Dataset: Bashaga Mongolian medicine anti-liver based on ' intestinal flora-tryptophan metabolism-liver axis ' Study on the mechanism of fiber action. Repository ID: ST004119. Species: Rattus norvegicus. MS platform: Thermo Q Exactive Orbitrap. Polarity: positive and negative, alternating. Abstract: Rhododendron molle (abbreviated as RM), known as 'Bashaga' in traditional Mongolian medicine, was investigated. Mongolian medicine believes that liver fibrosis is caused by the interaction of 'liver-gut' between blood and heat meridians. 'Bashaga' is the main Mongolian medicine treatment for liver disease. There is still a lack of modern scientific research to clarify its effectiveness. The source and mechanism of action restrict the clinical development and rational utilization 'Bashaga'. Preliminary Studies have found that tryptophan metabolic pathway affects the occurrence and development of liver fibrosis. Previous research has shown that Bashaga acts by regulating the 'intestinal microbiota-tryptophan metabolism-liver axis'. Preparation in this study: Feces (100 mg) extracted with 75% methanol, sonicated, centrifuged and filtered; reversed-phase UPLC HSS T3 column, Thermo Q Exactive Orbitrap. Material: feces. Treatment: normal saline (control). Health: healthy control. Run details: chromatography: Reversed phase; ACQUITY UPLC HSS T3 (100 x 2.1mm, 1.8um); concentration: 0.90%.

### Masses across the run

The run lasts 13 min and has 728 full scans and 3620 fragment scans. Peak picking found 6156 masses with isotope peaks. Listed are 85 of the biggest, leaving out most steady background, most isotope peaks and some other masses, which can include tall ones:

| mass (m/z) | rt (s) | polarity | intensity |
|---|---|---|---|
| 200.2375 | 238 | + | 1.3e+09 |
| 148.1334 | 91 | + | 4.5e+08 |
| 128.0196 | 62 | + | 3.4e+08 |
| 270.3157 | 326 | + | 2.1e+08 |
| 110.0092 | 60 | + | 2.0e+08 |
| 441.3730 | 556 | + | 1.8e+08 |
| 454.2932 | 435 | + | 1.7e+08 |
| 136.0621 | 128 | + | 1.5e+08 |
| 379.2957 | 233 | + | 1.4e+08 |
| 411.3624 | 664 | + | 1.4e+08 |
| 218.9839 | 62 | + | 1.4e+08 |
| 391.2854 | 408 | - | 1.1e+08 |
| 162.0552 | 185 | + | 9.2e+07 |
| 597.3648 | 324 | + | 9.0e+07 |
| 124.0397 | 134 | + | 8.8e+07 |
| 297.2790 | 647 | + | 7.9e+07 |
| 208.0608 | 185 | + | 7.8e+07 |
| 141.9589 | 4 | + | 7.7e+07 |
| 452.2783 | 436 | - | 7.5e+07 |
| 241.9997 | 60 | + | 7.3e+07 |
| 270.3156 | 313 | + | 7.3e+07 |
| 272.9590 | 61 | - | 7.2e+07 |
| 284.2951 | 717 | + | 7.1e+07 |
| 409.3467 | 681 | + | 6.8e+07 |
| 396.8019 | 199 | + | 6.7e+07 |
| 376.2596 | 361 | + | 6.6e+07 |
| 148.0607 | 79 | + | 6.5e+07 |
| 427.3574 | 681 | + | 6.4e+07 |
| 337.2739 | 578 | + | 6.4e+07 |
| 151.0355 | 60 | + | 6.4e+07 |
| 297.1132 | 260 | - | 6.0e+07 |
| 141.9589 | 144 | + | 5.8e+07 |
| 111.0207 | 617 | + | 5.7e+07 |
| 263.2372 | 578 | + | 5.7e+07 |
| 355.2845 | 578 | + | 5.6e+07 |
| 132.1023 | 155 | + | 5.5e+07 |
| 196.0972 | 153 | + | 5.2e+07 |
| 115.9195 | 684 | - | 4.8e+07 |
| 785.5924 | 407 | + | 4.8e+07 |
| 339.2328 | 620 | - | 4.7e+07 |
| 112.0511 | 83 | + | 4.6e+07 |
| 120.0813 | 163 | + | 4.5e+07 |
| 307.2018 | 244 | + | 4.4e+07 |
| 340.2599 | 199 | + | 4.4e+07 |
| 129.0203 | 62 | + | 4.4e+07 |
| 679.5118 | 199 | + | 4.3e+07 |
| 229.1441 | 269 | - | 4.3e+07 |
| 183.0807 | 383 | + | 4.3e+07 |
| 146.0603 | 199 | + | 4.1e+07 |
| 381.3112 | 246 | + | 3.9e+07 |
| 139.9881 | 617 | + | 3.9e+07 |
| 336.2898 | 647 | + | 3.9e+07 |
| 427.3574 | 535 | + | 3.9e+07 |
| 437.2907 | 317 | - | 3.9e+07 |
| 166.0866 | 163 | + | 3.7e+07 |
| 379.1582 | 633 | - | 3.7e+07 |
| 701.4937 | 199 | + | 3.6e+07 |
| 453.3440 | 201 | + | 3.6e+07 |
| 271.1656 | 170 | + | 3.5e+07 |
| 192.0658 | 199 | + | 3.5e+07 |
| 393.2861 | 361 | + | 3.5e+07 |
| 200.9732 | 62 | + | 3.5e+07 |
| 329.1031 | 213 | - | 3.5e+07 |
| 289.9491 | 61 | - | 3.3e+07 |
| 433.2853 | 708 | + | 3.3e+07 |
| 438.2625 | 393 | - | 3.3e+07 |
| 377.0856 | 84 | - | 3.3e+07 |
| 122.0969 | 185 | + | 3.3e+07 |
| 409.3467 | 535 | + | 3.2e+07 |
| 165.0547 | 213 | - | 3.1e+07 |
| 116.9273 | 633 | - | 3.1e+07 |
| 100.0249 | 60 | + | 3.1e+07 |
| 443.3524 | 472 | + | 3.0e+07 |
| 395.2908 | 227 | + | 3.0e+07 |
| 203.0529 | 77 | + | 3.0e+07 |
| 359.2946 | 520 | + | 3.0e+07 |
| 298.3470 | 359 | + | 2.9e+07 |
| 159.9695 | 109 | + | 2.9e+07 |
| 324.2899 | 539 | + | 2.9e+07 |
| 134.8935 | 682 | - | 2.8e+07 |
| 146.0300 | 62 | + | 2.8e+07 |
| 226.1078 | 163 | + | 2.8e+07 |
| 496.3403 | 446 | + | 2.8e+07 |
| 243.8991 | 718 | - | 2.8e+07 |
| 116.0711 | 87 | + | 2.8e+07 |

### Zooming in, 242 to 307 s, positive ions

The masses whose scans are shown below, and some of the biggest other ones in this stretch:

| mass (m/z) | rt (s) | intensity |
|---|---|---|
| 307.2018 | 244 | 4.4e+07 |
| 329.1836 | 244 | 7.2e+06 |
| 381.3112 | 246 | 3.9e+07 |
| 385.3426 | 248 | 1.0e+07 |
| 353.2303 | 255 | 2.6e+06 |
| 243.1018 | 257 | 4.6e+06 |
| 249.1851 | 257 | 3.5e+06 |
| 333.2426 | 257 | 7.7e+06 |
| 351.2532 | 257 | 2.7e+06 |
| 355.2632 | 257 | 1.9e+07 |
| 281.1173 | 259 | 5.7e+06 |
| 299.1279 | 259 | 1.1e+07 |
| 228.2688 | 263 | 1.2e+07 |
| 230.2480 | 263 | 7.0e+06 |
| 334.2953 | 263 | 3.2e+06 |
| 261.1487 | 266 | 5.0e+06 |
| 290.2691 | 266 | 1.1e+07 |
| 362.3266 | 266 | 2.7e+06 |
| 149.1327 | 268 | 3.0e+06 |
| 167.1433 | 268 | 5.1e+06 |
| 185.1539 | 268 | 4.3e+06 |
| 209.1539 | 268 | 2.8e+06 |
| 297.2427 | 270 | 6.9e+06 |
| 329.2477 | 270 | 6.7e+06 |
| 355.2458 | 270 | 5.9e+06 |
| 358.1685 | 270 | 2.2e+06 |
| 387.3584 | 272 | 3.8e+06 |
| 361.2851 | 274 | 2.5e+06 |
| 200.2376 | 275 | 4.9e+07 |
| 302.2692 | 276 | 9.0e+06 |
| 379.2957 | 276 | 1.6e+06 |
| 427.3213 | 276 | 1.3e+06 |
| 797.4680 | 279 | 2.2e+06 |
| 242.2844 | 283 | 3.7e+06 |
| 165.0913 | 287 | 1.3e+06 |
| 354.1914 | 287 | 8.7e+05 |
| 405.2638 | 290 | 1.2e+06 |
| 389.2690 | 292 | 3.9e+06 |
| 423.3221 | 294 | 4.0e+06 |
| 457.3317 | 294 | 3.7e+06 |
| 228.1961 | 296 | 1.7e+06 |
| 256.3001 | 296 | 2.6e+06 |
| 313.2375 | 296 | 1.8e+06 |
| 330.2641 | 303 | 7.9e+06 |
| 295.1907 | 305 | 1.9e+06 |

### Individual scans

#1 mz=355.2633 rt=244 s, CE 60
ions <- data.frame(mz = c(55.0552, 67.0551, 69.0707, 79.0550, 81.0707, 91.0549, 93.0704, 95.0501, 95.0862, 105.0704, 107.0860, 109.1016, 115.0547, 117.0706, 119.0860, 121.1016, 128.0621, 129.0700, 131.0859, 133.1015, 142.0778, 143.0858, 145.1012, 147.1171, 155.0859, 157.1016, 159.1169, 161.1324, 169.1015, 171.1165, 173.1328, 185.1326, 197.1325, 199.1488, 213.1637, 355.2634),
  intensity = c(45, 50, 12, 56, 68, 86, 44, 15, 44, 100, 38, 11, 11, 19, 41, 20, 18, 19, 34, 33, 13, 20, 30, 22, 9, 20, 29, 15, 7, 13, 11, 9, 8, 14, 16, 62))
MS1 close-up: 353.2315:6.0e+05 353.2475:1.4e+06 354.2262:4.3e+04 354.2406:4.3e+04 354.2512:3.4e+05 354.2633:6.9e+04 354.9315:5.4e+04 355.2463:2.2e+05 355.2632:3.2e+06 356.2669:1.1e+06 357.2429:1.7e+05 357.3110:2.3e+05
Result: Composition C24H35O2+; not identified further. Estimated probability 0.99.
Peak assignments:
- m/z 55.0552 C4H7+
- m/z 67.0551 C5H7+
- m/z 69.0707 C5H9+
- m/z 79.0550 C6H7+
- m/z 81.0707 C6H9+
- m/z 91.0549 C7H7+
- m/z 93.0704 C7H9+
- m/z 95.0501 C6H7O+
- m/z 95.0862 C7H11+
- m/z 105.0704 C8H9+
- m/z 107.0860 C8H11+
- m/z 109.1016 C8H13+
- m/z 115.0547 C9H7+
- m/z 117.0706 C9H9+
- m/z 119.0860 C9H11+
- m/z 121.1016 C9H13+
- m/z 128.0621 C10H8+•
- m/z 129.0700 C10H9+
- m/z 131.0859 C10H11+
- m/z 133.1015 C10H13+
- m/z 142.0778 C11H10+•
- m/z 143.0858 C11H11+
- m/z 145.1012 C11H13+
- m/z 147.1171 C11H15+
- m/z 155.0859 C12H11+
- m/z 157.1016 C12H13+ (loss of C12H22O2)
- m/z 159.1169 C12H15+ (loss of C12H20O2)
- m/z 161.1324 C12H17+ (loss of C12H18O2)
- m/z 169.1015 C13H13+ (loss of C11H22O2)
- m/z 173.1328 C13H17+ (loss of C11H18O2)
- m/z 185.1326 C14H17+ (loss of C10H18O2)
- m/z 199.1488 C15H19+ (loss of C9H16O2)
- m/z 355.2634 precursor

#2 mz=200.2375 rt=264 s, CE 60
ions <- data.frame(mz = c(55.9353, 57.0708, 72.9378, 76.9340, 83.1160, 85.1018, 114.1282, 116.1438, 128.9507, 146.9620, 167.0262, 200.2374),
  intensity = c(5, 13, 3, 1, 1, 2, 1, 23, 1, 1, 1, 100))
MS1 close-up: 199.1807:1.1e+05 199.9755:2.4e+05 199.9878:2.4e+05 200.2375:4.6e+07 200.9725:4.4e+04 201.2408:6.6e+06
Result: Composition C13H30N+; not identified further. Estimated probability 1.00.
Peak assignments:
- m/z 57.0708 C4H9+ (loss of C9H21N)
- m/z 85.1018 C6H13+ (loss of C7H17N)
- m/z 114.1282 C7H16N+ (loss of C6H14)
- m/z 116.1438 C7H18N+ (loss of C6H12)
- m/z 200.2374 precursor

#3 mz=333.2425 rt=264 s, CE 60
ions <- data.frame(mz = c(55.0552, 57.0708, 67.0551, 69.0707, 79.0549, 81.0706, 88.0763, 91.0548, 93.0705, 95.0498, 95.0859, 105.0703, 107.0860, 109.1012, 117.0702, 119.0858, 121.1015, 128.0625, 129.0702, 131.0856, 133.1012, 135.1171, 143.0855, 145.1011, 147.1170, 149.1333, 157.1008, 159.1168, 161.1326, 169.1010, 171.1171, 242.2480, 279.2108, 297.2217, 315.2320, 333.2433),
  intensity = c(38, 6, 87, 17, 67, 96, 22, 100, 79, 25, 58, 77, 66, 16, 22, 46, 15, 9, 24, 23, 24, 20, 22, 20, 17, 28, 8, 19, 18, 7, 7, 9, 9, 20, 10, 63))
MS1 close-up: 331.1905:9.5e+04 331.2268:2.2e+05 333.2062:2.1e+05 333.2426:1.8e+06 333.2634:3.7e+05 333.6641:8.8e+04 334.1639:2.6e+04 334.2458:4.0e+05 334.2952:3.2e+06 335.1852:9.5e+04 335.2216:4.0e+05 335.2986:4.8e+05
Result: Composition C21H33O3+; not identified further. Estimated probability 1.00.
Peak assignments:
- m/z 55.0552 C4H7+
- m/z 57.0708 C4H9+
- m/z 67.0551 C5H7+
- m/z 69.0707 C5H9+
- m/z 79.0549 C6H7+
- m/z 81.0706 C6H9+
- m/z 91.0548 C7H7+
- m/z 93.0705 C7H9+
- m/z 95.0498 C6H7O+
- m/z 95.0859 C7H11+
- m/z 105.0703 C8H9+
- m/z 107.0860 C8H11+
- m/z 109.1012 C8H13+
- m/z 117.0702 C9H9+
- m/z 119.0858 C9H11+
- m/z 121.1015 C9H13+
- m/z 129.0702 C10H9+
- m/z 131.0856 C10H11+
- m/z 133.1012 C10H13+
- m/z 135.1171 C10H15+ (loss of C11H18O3)
- m/z 143.0855 C11H11+ (loss of C10H22O3)
- m/z 145.1011 C11H13+ (loss of C10H20O3)
- m/z 147.1170 C11H15+ (loss of C10H18O3)
- m/z 149.1333 C11H17+ (loss of C10H16O3)
- m/z 159.1168 C12H15+ (loss of C9H18O3)
- m/z 161.1326 C12H17+ (loss of C9H16O3)
- m/z 171.1171 C13H15+ (loss of C8H18O3)
- m/z 333.2433 precursor

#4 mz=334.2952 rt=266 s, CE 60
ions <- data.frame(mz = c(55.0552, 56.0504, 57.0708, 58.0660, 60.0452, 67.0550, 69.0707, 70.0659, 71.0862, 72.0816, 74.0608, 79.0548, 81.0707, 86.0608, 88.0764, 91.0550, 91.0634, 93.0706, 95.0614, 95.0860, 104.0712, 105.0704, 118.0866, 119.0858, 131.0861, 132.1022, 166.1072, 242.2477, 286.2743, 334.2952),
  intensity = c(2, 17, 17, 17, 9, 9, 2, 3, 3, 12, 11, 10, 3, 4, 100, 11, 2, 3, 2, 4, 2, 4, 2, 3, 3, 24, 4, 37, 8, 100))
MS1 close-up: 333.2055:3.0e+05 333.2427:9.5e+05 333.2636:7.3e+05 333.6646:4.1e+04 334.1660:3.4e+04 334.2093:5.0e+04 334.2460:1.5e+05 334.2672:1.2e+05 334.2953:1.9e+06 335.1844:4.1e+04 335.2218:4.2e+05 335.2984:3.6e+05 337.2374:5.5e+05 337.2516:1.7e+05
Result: Composition C18H40NO4+; not identified further. Estimated probability 0.97. Likely class: Organonitrogen compounds.
Peak assignments:
- m/z 56.0504 C3H6N+
- m/z 57.0708 C4H9+
- m/z 58.0660 C3H8N+
- m/z 60.0452 C2H6NO+
- m/z 67.0550 C5H7+
- m/z 72.0816 C4H10N+
- m/z 74.0608 C3H8NO+
- m/z 79.0548 C6H7+
- m/z 86.0608 C4H8NO+
- m/z 88.0764 C4H10NO+
- m/z 91.0550 C7H7+
- m/z 95.0860 C7H11+
- m/z 105.0704 C8H9+
- m/z 132.1022 C6H14NO2+
- m/z 334.2952 precursor

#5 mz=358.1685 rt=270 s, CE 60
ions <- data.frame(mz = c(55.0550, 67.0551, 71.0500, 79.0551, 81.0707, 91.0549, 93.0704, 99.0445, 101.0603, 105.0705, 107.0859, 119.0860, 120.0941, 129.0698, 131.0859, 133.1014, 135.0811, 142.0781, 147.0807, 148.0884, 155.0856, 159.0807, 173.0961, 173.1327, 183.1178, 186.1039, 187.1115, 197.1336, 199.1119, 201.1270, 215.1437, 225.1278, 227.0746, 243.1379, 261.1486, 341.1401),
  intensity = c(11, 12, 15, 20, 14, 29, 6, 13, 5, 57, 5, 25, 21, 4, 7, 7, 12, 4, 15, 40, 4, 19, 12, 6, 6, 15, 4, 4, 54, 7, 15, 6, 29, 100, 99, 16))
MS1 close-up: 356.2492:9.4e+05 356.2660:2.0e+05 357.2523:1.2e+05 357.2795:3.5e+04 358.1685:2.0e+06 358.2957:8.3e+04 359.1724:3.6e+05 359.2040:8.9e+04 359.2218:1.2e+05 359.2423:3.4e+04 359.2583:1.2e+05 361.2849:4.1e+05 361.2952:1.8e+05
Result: Fragments with one fitting formula: 135.0811 C9H11O+, 133.1014 C10H13+, 131.0859 C10H11+, 119.0860 C9H11+, 105.0705 C8H9+, 99.0445 C5H7O2+, 93.0704 C7H9+, 91.0549 C7H7+, 81.0707 C6H9+, 79.0551 C6H7+, 71.0500 C4H7O+, 67.0551 C5H7+, 55.0550 C4H7+. Formula: undetermined. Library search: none.

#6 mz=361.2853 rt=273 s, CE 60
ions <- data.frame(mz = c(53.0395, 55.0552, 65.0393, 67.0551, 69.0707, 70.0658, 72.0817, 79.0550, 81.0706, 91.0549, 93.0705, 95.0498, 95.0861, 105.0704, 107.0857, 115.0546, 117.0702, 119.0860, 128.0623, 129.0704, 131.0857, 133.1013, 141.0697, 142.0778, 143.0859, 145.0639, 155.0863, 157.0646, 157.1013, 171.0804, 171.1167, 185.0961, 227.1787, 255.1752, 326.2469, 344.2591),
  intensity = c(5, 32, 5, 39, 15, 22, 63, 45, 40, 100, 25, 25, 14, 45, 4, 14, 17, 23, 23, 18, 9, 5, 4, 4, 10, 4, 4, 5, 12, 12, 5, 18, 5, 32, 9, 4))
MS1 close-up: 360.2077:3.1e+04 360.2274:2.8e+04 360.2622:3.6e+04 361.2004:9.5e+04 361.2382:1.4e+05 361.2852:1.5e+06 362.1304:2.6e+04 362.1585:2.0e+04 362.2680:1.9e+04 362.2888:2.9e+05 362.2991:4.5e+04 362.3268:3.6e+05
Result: Tentative composition C22H37N2O2+. This ion alone may not settle the call. Estimated probability 0.75.
Peak assignments:
- m/z 53.0395 C4H5+
- m/z 55.0552 C4H7+
- m/z 65.0393 C5H5+
- m/z 67.0551 C5H7+
- m/z 69.0707 C5H9+
- m/z 70.0658 C4H8N+
- m/z 72.0817 C4H10N+
- m/z 79.0550 C6H7+
- m/z 81.0706 C6H9+
- m/z 91.0549 C7H7+
- m/z 93.0705 C7H9+
- m/z 95.0498 C6H7O+
- m/z 95.0861 C7H11+
- m/z 105.0704 C8H9+
- m/z 107.0857 C8H11+
- m/z 115.0546 C9H7+
- m/z 117.0702 C9H9+
- m/z 119.0860 C9H11+
- m/z 128.0623 C10H8+•
- m/z 129.0704 C10H9+
- m/z 131.0857 C10H11+
- m/z 133.1013 C10H13+
- m/z 143.0859 C11H11+
- m/z 157.1013 C12H13+
- m/z 171.0804 C12H11O+
- m/z 185.0961 C13H13O+

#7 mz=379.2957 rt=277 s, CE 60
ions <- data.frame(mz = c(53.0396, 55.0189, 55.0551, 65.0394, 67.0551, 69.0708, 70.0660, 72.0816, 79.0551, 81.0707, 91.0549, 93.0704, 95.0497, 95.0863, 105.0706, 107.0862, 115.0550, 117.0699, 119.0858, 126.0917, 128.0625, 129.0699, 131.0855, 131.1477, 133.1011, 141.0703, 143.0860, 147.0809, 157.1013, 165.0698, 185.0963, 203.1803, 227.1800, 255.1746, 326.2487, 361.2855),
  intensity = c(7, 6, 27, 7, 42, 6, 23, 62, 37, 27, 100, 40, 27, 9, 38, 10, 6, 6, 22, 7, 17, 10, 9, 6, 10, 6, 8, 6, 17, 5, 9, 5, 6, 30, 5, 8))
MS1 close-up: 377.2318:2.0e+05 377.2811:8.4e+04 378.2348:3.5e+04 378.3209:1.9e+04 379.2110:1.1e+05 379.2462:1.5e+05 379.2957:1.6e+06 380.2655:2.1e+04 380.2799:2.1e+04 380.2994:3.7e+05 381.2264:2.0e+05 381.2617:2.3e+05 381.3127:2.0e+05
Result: Tentatively the lipid FA 18:4;O2 amide of putrescine (C22H38N2O3, [M+H]+). Estimated probability 0.60.
Peak assignments:
- m/z 53.0396 C4H5+
- m/z 55.0189 C3H3O+
- m/z 55.0551 C4H7+
- m/z 65.0394 C5H5+
- m/z 67.0551 C5H7+
- m/z 69.0708 C5H9+
- m/z 70.0660 C4H8N+
- m/z 72.0816 C4H10N+
- m/z 79.0551 C6H7+
- m/z 81.0707 C6H9+
- m/z 91.0549 C7H7+
- m/z 93.0704 C7H9+
- m/z 95.0497 C6H7O+
- m/z 95.0863 C7H11+
- m/z 105.0706 C8H9+
- m/z 107.0862 C8H11+
- m/z 115.0550 C9H7+
- m/z 117.0699 C9H9+
- m/z 119.0858 C9H11+
- m/z 126.0917 C7H12NO+
- m/z 128.0625 C10H8+•
- m/z 129.0699 C10H9+
- m/z 131.0855 C10H11+
- m/z 133.1011 C10H13+
- m/z 141.0703 C11H9+
- m/z 143.0860 C11H11+
- m/z 147.0809 C10H11O+
- m/z 157.1013 C12H13+
- m/z 185.0963 C13H13O+
- m/z 203.1803 C15H23+ (loss of C7H16N2O3)
- m/z 326.2487 C22H32NO+ (loss of 2 H2O + NH3)

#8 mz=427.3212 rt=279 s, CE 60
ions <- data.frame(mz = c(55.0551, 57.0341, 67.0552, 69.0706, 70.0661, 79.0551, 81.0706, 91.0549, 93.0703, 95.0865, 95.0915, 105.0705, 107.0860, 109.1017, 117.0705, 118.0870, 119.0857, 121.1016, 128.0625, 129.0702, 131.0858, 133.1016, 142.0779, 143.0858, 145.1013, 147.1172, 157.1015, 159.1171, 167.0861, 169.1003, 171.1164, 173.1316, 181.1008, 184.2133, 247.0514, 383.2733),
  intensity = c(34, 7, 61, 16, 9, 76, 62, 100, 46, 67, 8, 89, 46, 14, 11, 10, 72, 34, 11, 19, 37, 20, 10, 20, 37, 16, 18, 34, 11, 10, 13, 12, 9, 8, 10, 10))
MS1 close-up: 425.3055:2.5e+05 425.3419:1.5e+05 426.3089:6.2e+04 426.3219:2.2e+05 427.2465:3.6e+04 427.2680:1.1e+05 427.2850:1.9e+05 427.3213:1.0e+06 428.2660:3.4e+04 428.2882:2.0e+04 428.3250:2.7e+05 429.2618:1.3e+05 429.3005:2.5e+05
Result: Composition C28H43O3+; not identified further. Estimated probability 0.99.
Peak assignments:
- m/z 55.0551 C4H7+
- m/z 57.0341 C3H5O+
- m/z 67.0552 C5H7+
- m/z 69.0706 C5H9+
- m/z 79.0551 C6H7+
- m/z 81.0706 C6H9+
- m/z 91.0549 C7H7+
- m/z 93.0703 C7H9+
- m/z 95.0865 C7H11+
- m/z 105.0705 C8H9+
- m/z 107.0860 C8H11+
- m/z 109.1017 C8H13+
- m/z 117.0705 C9H9+
- m/z 119.0857 C9H11+
- m/z 121.1016 C9H13+
- m/z 128.0625 C10H8+•
- m/z 129.0702 C10H9+
- m/z 131.0858 C10H11+
- m/z 133.1016 C10H13+
- m/z 143.0858 C11H11+
- m/z 145.1013 C11H13+
- m/z 147.1172 C11H15+
- m/z 157.1015 C12H13+
- m/z 159.1171 C12H15+
- m/z 167.0861 C13H11+

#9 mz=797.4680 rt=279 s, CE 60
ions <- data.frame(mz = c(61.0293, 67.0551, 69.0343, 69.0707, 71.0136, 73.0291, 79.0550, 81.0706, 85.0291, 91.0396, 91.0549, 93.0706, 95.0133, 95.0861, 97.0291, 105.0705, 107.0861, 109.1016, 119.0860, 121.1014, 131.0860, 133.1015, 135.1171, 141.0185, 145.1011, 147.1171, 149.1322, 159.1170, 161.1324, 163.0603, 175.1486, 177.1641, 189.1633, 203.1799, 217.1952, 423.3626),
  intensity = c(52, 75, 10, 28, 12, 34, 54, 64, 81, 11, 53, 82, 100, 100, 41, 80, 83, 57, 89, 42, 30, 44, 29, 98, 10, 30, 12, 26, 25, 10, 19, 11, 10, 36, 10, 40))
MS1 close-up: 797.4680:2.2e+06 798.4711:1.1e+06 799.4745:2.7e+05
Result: C42H68O14, [M+H]+: (3beta,5xi,9xi)-3-{[2-O-(beta-D-Glucopyranosyl)-beta-D-glucopyranosyl]oxy}-23-hydroxyolean-12-en-28-oic acid or an isomer (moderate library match). CC1(C)CCC2(C(=O)O)CCC3(C)C(=CCC4C5(C)CCC(OC6OC(CO)C(O)C(O)C6OC6OC(CO)C(O)C(O)C6O)C(C)(CO)C5CCC43C)C2C1.
Peak assignments:
- m/z 61.0293 C2H5O2+
- m/z 67.0551 C5H7+
- m/z 69.0343 C4H5O+
- m/z 69.0707 C5H9+
- m/z 79.0550 C6H7+
- m/z 81.0706 C6H9+
- m/z 85.0291 C4H5O2+
- m/z 91.0549 C7H7+
- m/z 93.0706 C7H9+
- m/z 95.0861 C7H11+
- m/z 97.0291 C5H5O2+
- m/z 105.0705 C8H9+
- m/z 107.0861 C8H11+
- m/z 109.1016 C8H13+
- m/z 119.0860 C9H11+
- m/z 121.1014 C9H13+
- m/z 131.0860 C10H11+
- m/z 133.1015 C10H13+
- m/z 135.1171 C10H15+
- m/z 145.1011 C11H13+
- m/z 147.1171 C11H15+
- m/z 159.1170 C12H15+
- m/z 175.1486 C13H19+
- m/z 177.1641 C13H21+
- m/z 203.1799 C15H23+

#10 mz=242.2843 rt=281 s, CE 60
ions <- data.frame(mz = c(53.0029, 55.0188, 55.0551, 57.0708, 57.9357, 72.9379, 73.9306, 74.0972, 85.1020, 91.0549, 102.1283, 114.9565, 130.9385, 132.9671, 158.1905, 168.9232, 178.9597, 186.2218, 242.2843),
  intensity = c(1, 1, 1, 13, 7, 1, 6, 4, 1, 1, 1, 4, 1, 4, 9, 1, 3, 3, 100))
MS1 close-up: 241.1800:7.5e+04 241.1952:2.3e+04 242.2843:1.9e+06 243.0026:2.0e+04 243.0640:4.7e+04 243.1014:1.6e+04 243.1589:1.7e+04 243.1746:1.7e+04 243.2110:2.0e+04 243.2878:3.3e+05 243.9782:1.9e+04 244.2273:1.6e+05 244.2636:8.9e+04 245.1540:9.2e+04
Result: Composition C16H36N+; not identified further. Estimated probability 1.00. Likely class: Organonitrogen compounds.
Peak assignments:
- m/z 55.0551 C4H7+
- m/z 57.0708 C4H9+ (loss of C12H27N)
- m/z 74.0972 C4H12N+ (loss of C12H24)
- m/z 85.1020 C6H13+ (loss of C10H23N)
- m/z 102.1283 C6H16N+ (loss of C10H20)
- m/z 158.1905 C10H24N+ (loss of C6H12)
- m/z 186.2218 C12H28N+ (loss of C4H8)
- m/z 242.2843 precursor

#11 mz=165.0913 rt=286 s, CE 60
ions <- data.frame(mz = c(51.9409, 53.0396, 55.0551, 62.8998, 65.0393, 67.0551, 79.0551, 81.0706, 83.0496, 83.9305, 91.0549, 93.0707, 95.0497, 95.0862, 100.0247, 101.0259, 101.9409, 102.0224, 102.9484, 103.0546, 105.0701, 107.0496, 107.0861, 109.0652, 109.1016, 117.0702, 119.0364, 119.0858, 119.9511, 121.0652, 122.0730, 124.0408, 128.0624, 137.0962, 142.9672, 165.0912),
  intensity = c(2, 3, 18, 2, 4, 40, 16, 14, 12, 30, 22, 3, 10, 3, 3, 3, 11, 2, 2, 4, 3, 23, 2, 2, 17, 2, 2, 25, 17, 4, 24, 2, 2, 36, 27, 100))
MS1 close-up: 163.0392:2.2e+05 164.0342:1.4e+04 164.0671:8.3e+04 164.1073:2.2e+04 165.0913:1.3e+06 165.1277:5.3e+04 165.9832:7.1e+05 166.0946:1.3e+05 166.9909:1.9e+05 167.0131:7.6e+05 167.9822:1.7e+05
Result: Composition C10H13O2+; not identified further. Estimated probability 0.99.
Possible structures for C10H12O2 [M+H]+ (probability):
- 0.25 Duroquinone, CC1=C(C)C(=O)C(C)=C(C)C1=O
- 0.03 CC1=C2CCC(C)C=C2OC1=O
- 0.72 not listed
Peak assignments:
- m/z 53.0396 C4H5+ (loss of C6H8O2)
- m/z 55.0551 C4H7+ (loss of C6H6O2)
- m/z 65.0393 C5H5+ (loss of C5H8O2)
- m/z 67.0551 C5H7+ (loss of C5H6O2)
- m/z 79.0551 C6H7+ (loss of C4H6O2)
- m/z 81.0706 C6H9+ (loss of C4H4O2)
- m/z 83.0496 C5H7O+ (loss of C5H6O)
- m/z 91.0549 C7H7+ (loss of C3H6O2)
- m/z 93.0707 C7H9+ (loss of C3H4O2)
- m/z 95.0497 C6H7O+ (loss of C4H6O)
- m/z 95.0862 C7H11+ (loss of C3H2O2)
- m/z 103.0546 C8H7+ (loss of C2H6O2)
- m/z 105.0701 C8H9+ (loss of C2H4O2)
- m/z 107.0496 C7H7O+ (loss of C3H6O)
- m/z 107.0861 C8H11+ (loss of C2H2O2)
- m/z 109.0652 C7H9O+ (loss of C3H4O)
- m/z 109.1016 C8H13+ (loss of C2O2)
- m/z 117.0702 C9H9+ (loss of CH4O2)
- m/z 119.0858 C9H11+ (loss of CH2O2)
- m/z 121.0652 C8H9O+ (loss of C2H4O)
- m/z 122.0730 C8H10O+•
- m/z 137.0962 C9H13O+ (loss of CO)
- m/z 165.0912 precursor

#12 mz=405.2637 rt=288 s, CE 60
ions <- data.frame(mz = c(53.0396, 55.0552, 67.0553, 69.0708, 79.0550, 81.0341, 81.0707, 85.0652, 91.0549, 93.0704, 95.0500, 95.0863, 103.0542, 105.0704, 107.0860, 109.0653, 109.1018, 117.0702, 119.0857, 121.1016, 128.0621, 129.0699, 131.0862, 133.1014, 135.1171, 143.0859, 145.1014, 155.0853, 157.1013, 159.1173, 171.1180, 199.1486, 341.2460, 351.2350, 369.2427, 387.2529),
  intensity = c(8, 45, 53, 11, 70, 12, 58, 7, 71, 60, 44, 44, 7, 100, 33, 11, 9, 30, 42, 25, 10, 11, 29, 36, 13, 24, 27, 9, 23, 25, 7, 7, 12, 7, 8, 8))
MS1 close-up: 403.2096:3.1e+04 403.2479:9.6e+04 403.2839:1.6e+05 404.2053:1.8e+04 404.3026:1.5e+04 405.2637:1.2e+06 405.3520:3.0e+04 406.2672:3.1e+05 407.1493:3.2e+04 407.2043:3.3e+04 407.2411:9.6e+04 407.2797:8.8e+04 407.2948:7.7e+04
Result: Likely formula C24H36O5 ([M+H]+, ion C24H37O5+). Estimated probability 0.81.
Peak assignments:
- m/z 53.0396 C4H5+
- m/z 55.0552 C4H7+
- m/z 67.0553 C5H7+
- m/z 69.0708 C5H9+
- m/z 79.0550 C6H7+
- m/z 81.0341 C5H5O+
- m/z 81.0707 C6H9+
- m/z 85.0652 C5H9O+
- m/z 91.0549 C7H7+
- m/z 93.0704 C7H9+
- m/z 95.0500 C6H7O+
- m/z 95.0863 C7H11+
- m/z 103.0542 C8H7+
- m/z 105.0704 C8H9+
- m/z 107.0860 C8H11+
- m/z 109.0653 C7H9O+
- m/z 109.1018 C8H13+
- m/z 117.0702 C9H9+
- m/z 119.0857 C9H11+
- m/z 121.1016 C9H13+
- m/z 128.0621 C10H8+•
- m/z 129.0699 C10H9+
- m/z 131.0862 C10H11+
- m/z 133.1014 C10H13+
- m/z 135.1171 C10H15+
- m/z 143.0859 C11H11+
- m/z 145.1014 C11H13+
- m/z 157.1013 C12H13+
- m/z 159.1173 C12H15+
- m/z 171.1180 C13H15+
- m/z 199.1486 C15H19+
- m/z 351.2350 C24H31O2+ (loss of 3 H2O)

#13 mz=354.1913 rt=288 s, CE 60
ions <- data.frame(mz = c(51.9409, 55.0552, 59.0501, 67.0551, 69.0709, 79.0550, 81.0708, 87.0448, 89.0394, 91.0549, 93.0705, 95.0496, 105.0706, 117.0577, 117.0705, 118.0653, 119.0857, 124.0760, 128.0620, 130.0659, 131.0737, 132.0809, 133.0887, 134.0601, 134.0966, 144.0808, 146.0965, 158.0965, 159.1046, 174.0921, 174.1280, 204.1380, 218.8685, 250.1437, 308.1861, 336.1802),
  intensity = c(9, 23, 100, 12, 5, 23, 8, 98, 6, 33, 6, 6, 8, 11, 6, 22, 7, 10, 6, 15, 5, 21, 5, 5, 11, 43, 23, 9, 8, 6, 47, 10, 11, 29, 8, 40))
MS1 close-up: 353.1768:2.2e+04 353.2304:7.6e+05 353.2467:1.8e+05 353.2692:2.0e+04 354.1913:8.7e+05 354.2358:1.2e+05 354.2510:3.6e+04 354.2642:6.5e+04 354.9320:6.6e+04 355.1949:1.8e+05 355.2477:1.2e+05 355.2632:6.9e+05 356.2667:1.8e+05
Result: Composition C18H28NO6+; not identified further. Estimated probability 0.98.
Peak assignments:
- m/z 55.0552 C4H7+
- m/z 59.0501 C3H7O+
- m/z 67.0551 C5H7+
- m/z 69.0709 C5H9+
- m/z 79.0550 C6H7+
- m/z 81.0708 C6H9+
- m/z 87.0448 C4H7O2+
- m/z 89.0394 C7H5+
- m/z 91.0549 C7H7+
- m/z 93.0705 C7H9+
- m/z 95.0496 C6H7O+
- m/z 105.0706 C8H9+
- m/z 117.0577 C8H7N+•
- m/z 117.0705 C9H9+
- m/z 118.0653 C8H8N+
- m/z 119.0857 C9H11+
- m/z 124.0760 C7H10NO+
- m/z 130.0659 C9H8N+
- m/z 132.0809 C9H10N+
- m/z 134.0601 C8H8NO+
- m/z 134.0966 C9H12N+
- m/z 144.0808 C10H10N+
- m/z 146.0965 C10H12N+
- m/z 158.0965 C11H12N+ (loss of C7H16O6)
- m/z 174.0921 C11H12NO+ (loss of C7H16O5)
- m/z 174.1280 C12H16N+ (loss of C6H12O6)

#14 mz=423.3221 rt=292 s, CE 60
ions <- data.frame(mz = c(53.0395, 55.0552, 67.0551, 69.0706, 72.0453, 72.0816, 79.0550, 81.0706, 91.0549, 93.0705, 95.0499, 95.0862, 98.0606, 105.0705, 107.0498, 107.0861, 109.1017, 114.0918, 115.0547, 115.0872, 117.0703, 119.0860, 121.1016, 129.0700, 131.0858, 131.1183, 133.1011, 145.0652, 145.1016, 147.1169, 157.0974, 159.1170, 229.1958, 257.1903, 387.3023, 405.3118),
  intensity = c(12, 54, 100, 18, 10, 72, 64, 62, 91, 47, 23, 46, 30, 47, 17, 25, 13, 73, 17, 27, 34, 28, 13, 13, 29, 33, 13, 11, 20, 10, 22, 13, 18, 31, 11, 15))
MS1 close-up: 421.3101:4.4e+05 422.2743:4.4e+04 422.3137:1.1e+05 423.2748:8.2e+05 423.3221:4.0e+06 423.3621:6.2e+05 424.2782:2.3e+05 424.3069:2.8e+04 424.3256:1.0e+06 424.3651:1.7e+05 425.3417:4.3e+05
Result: Tentative composition C24H43N2O4+. Estimated probability 0.69.
Peak assignments:
- m/z 53.0395 C4H5+
- m/z 55.0552 C4H7+
- m/z 67.0551 C5H7+
- m/z 69.0706 C5H9+
- m/z 72.0453 C3H6NO+
- m/z 72.0816 C4H10N+
- m/z 79.0550 C6H7+
- m/z 81.0706 C6H9+
- m/z 91.0549 C7H7+
- m/z 93.0705 C7H9+
- m/z 95.0499 C6H7O+
- m/z 95.0862 C7H11+
- m/z 98.0606 C5H8NO+
- m/z 105.0705 C8H9+
- m/z 107.0498 C7H7O+
- m/z 107.0861 C8H11+
- m/z 109.1017 C8H13+
- m/z 114.0918 C6H12NO+
- m/z 115.0547 C9H7+
- m/z 115.0872 C5H11N2O+
- m/z 117.0703 C9H9+
- m/z 119.0860 C9H11+
- m/z 121.1016 C9H13+
- m/z 129.0700 C10H9+
- m/z 131.0858 C10H11+
- m/z 131.1183 C6H15N2O+
- m/z 133.1011 C10H13+
- m/z 145.0652 C10H9O+
- m/z 145.1016 C11H13+
- m/z 147.1169 C11H15+
- m/z 157.0974 C7H13N2O2+
- m/z 159.1170 C12H15+
- m/z 229.1958 C17H25+ (loss of C7H18N2O4)
- m/z 387.3023 C24H39N2O2+ (loss of 2 H2O)

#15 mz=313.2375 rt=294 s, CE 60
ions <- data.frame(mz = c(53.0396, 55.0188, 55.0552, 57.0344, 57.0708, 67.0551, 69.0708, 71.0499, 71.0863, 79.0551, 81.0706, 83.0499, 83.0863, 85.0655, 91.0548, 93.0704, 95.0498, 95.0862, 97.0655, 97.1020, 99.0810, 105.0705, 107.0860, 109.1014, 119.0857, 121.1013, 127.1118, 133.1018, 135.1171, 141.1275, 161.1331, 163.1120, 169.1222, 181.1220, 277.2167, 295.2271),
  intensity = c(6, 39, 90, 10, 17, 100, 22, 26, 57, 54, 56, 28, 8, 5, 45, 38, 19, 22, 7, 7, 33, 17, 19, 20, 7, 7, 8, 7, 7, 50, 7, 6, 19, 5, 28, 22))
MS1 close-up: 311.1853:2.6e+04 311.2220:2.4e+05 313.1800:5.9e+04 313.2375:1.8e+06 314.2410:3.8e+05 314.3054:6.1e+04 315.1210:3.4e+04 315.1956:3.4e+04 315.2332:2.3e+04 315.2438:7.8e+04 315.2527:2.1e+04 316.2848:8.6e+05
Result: Composition C18H33O4+; not identified further. Estimated probability 1.00.
Peak assignments:
- m/z 53.0396 C4H5+
- m/z 55.0188 C3H3O+
- m/z 55.0552 C4H7+
- m/z 57.0344 C3H5O+
- m/z 57.0708 C4H9+
- m/z 67.0551 C5H7+
- m/z 69.0708 C5H9+
- m/z 71.0499 C4H7O+
- m/z 71.0863 C5H11+
- m/z 79.0551 C6H7+
- m/z 81.0706 C6H9+
- m/z 83.0499 C5H7O+
- m/z 83.0863 C6H11+
- m/z 85.0655 C5H9O+
- m/z 91.0548 C7H7+
- m/z 93.0704 C7H9+
- m/z 95.0498 C6H7O+
- m/z 95.0862 C7H11+
- m/z 97.0655 C6H9O+
- m/z 97.1020 C7H13+
- m/z 99.0810 C6H11O+
- m/z 105.0705 C8H9+
- m/z 107.0860 C8H11+
- m/z 109.1014 C8H13+
- m/z 119.0857 C9H11+
- m/z 121.1013 C9H13+ (loss of C9H20O4)
- m/z 127.1118 C8H15O+ (loss of C10H18O3)
- m/z 133.1018 C10H13+
- m/z 135.1171 C10H15+ (loss of C8H18O4)
- m/z 141.1275 C9H17O+ (loss of C9H16O3)
- m/z 161.1331 C12H17+
- m/z 163.1120 C11H15O+
- m/z 277.2167 C18H29O2+ (loss of 2 H2O)

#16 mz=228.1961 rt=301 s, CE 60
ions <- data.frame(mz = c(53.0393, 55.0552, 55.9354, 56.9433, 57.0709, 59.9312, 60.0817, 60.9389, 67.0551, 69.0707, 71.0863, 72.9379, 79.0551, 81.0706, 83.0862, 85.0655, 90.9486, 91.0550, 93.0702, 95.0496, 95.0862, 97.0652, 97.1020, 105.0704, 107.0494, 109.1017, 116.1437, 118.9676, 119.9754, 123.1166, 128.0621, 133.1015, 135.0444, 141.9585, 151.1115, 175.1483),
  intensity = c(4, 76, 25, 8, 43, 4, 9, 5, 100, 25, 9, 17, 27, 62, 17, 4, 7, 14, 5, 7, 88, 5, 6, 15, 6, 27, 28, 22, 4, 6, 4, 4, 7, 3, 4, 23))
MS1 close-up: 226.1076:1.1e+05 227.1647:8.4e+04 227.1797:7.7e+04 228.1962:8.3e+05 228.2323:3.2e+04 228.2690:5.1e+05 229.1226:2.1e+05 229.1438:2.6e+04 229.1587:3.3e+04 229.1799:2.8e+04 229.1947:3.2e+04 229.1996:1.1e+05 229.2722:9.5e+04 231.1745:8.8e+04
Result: Composition C13H26NO2+; not identified further. Estimated probability 1.00.
Possible structures for C13H25NO2 [M+H]+ (probability):
- 0.23 13-aminotridec-8-enoic acid, NCCCCC=CCCCCCCC(=O)O
- 0.17 12-oxotridecanamide, CC(=O)CCCCCCCCCCC(N)=O
- 0.60 not listed
Peak assignments:
- m/z 55.0552 C4H7+ (loss of C9H19NO2)
- m/z 57.0709 C4H9+ (loss of C9H17NO2)
- m/z 60.0817 C3H10N+ (loss of C10H16O2)
- m/z 67.0551 C5H7+ (loss of C8H19NO2)
- m/z 69.0707 C5H9+ (loss of C8H17NO2)
- m/z 71.0863 C5H11+ (loss of C8H15NO2)
- m/z 79.0551 C6H7+
- m/z 81.0706 C6H9+ (loss of C7H17NO2)
- m/z 83.0862 C6H11+ (loss of C7H15NO2)
- m/z 91.0550 C7H7+
- m/z 93.0702 C7H9+
- m/z 95.0496 C6H7O+
- m/z 95.0862 C7H11+ (loss of C6H15NO2)
- m/z 97.0652 C6H9O+ (loss of C7H17NO)
- m/z 97.1020 C7H13+ (loss of C6H13NO2)
- m/z 105.0704 C8H9+
- m/z 107.0494 C7H7O+
- m/z 109.1017 C8H13+ (loss of C5H13NO2)
- m/z 116.1437 C7H18N+ (loss of C6H8O2)
- m/z 123.1166 C9H15+ (loss of C4H11NO2)
- m/z 133.1015 C10H13+
- m/z 175.1483 C13H19+ (loss of 2 H2O + NH3)

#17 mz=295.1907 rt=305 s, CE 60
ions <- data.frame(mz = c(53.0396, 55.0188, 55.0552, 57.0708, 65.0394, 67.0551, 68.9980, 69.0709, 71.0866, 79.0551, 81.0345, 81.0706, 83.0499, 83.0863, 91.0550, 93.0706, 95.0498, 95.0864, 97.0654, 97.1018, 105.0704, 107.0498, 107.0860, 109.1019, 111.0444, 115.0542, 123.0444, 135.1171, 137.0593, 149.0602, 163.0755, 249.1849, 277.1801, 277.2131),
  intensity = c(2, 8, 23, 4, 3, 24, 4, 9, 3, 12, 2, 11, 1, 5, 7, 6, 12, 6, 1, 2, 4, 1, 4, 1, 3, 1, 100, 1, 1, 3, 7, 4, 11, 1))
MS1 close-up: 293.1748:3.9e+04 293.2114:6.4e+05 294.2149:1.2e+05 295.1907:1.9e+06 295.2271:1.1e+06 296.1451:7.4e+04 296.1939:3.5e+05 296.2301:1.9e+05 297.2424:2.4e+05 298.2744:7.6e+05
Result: Likely formula C17H26O4 ([M+H]+, ion C17H27O4+). Estimated probability 0.95.
Possible structures for C17H26O4 [M+H]+ (probability):
- 0.12 O=C(O)CCCCCCCCCCc1cc(O)cc(O)c1 (in silico)
- 0.04 11-(3,4-dihydroxyphenyl)undecanoic acid, O=C(O)CCCCCCCCCCc1ccc(O)c(O)c1
- 0.03 1-(3,5-dihydroxyphenyl)nonan-2-yl acetate, CCCCCCCC(Cc1cc(O)cc(O)c1)OC(C)=O
- 0.81 not listed
Peak assignments:
- m/z 55.0188 C3H3O+
- m/z 55.0552 C4H7+
- m/z 67.0551 C5H7+
- m/z 69.0709 C5H9+
- m/z 79.0551 C6H7+
- m/z 81.0706 C6H9+
- m/z 83.0863 C6H11+
- m/z 91.0550 C7H7+
- m/z 93.0706 C7H9+
- m/z 95.0498 C6H7O+
- m/z 95.0864 C7H11+
- m/z 105.0704 C8H9+ (loss of C9H18O4)
- m/z 107.0860 C8H11+ (loss of C9H16O4)
- m/z 123.0444 C7H7O2+ (loss of C10H20O2)
- m/z 163.0755 C10H11O2+ (loss of C7H16O2)

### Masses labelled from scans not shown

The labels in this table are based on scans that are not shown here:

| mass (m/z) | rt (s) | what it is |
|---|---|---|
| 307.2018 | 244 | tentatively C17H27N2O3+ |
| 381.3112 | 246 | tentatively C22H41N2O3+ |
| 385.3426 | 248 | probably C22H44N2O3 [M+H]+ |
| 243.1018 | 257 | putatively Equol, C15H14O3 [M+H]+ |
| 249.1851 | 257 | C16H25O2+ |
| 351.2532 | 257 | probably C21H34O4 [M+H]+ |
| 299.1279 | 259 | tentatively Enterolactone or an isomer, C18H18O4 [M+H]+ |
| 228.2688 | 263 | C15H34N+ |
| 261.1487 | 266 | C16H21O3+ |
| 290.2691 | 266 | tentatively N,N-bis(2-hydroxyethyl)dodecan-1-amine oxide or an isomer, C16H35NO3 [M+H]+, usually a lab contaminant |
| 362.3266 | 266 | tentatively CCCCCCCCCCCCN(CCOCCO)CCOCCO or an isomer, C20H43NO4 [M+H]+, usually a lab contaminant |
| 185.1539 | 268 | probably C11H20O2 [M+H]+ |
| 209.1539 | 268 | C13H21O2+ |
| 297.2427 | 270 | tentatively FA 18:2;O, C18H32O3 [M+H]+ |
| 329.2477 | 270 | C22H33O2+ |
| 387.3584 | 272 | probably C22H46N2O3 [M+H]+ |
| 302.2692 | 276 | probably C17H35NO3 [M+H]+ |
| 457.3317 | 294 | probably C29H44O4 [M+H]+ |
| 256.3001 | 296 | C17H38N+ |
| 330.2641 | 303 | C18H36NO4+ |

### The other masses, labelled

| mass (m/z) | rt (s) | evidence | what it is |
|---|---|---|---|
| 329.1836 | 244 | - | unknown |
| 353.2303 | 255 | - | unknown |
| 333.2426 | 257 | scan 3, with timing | probably [M+H-H2O]+ of the molecule that gives 351.2532 (C21H34O4) |
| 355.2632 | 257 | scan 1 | C24H35O2+ |
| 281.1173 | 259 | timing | probably [M+H-H2O]+ of the molecule that gives 299.1279 (tentatively Enterolactone or an isomer) |
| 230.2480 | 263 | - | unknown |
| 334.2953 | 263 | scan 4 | C18H40NO4+ |
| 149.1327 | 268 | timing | probably [M+H-2H2O]+ of the molecule that gives 185.1539 (C11H20O2) |
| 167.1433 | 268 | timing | probably [M+H-H2O]+ of the molecule that gives 185.1539 (C11H20O2) |
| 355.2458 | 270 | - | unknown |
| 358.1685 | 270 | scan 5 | unknown |
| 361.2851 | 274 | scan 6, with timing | probably [M+H-H2O]+ of the molecule that gives 379.2957 (tentatively FA 18:4;O2 amide of putrescine) |
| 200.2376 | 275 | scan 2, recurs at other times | C13H30N+ (perhaps background, or a peak's tail) |
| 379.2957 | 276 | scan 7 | tentatively FA 18:4;O2 amide of putrescine, C22H38N2O3 [M+H]+ |
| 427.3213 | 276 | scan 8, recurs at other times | C28H43O3+ (perhaps background, or a peak's tail) |
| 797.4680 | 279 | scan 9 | tentatively (3beta,5xi,9xi)-3-{[2-O-(beta-D-Glucopyranosyl)-beta-D-glucopyranosyl]oxy}-23-hydroxyolean-12-en-28-oic acid or an isomer, C42H68O14 [M+H]+ |
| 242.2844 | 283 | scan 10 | C16H36N+ |
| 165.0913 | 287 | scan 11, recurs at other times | C10H13O2+ (perhaps background, or a peak's tail) |
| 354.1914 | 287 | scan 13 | C18H28NO6+ |
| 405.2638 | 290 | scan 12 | probably C24H36O5 [M+H]+ |
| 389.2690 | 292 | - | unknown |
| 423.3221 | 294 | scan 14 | tentatively C24H43N2O4+ |
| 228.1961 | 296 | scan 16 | C13H26NO2+ |
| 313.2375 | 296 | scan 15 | C18H33O4+ |
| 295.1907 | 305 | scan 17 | probably C17H26O4 [M+H]+ |

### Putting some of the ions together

- At 257 s, 2 masses probably come from one molecule, C21H34O4: 351.2532 [M+H]+ and 333.2426 [M+H-H2O]+.
- At 259 s, 2 masses probably come from one molecule, tentatively Enterolactone or an isomer (C18H18O4): 299.1279 [M+H]+ and 281.1173 [M+H-H2O]+.
- At 268 s, 3 masses probably come from one molecule, C11H20O2: 185.1539 [M+H]+, 167.1433 [M+H-H2O]+ and 149.1327 [M+H-2H2O]+.
- At 276 s, 2 masses probably come from one molecule, tentatively FA 18:4;O2 amide of putrescine (C22H38N2O3): 379.2957 [M+H]+ and 361.2851 [M+H-H2O]+.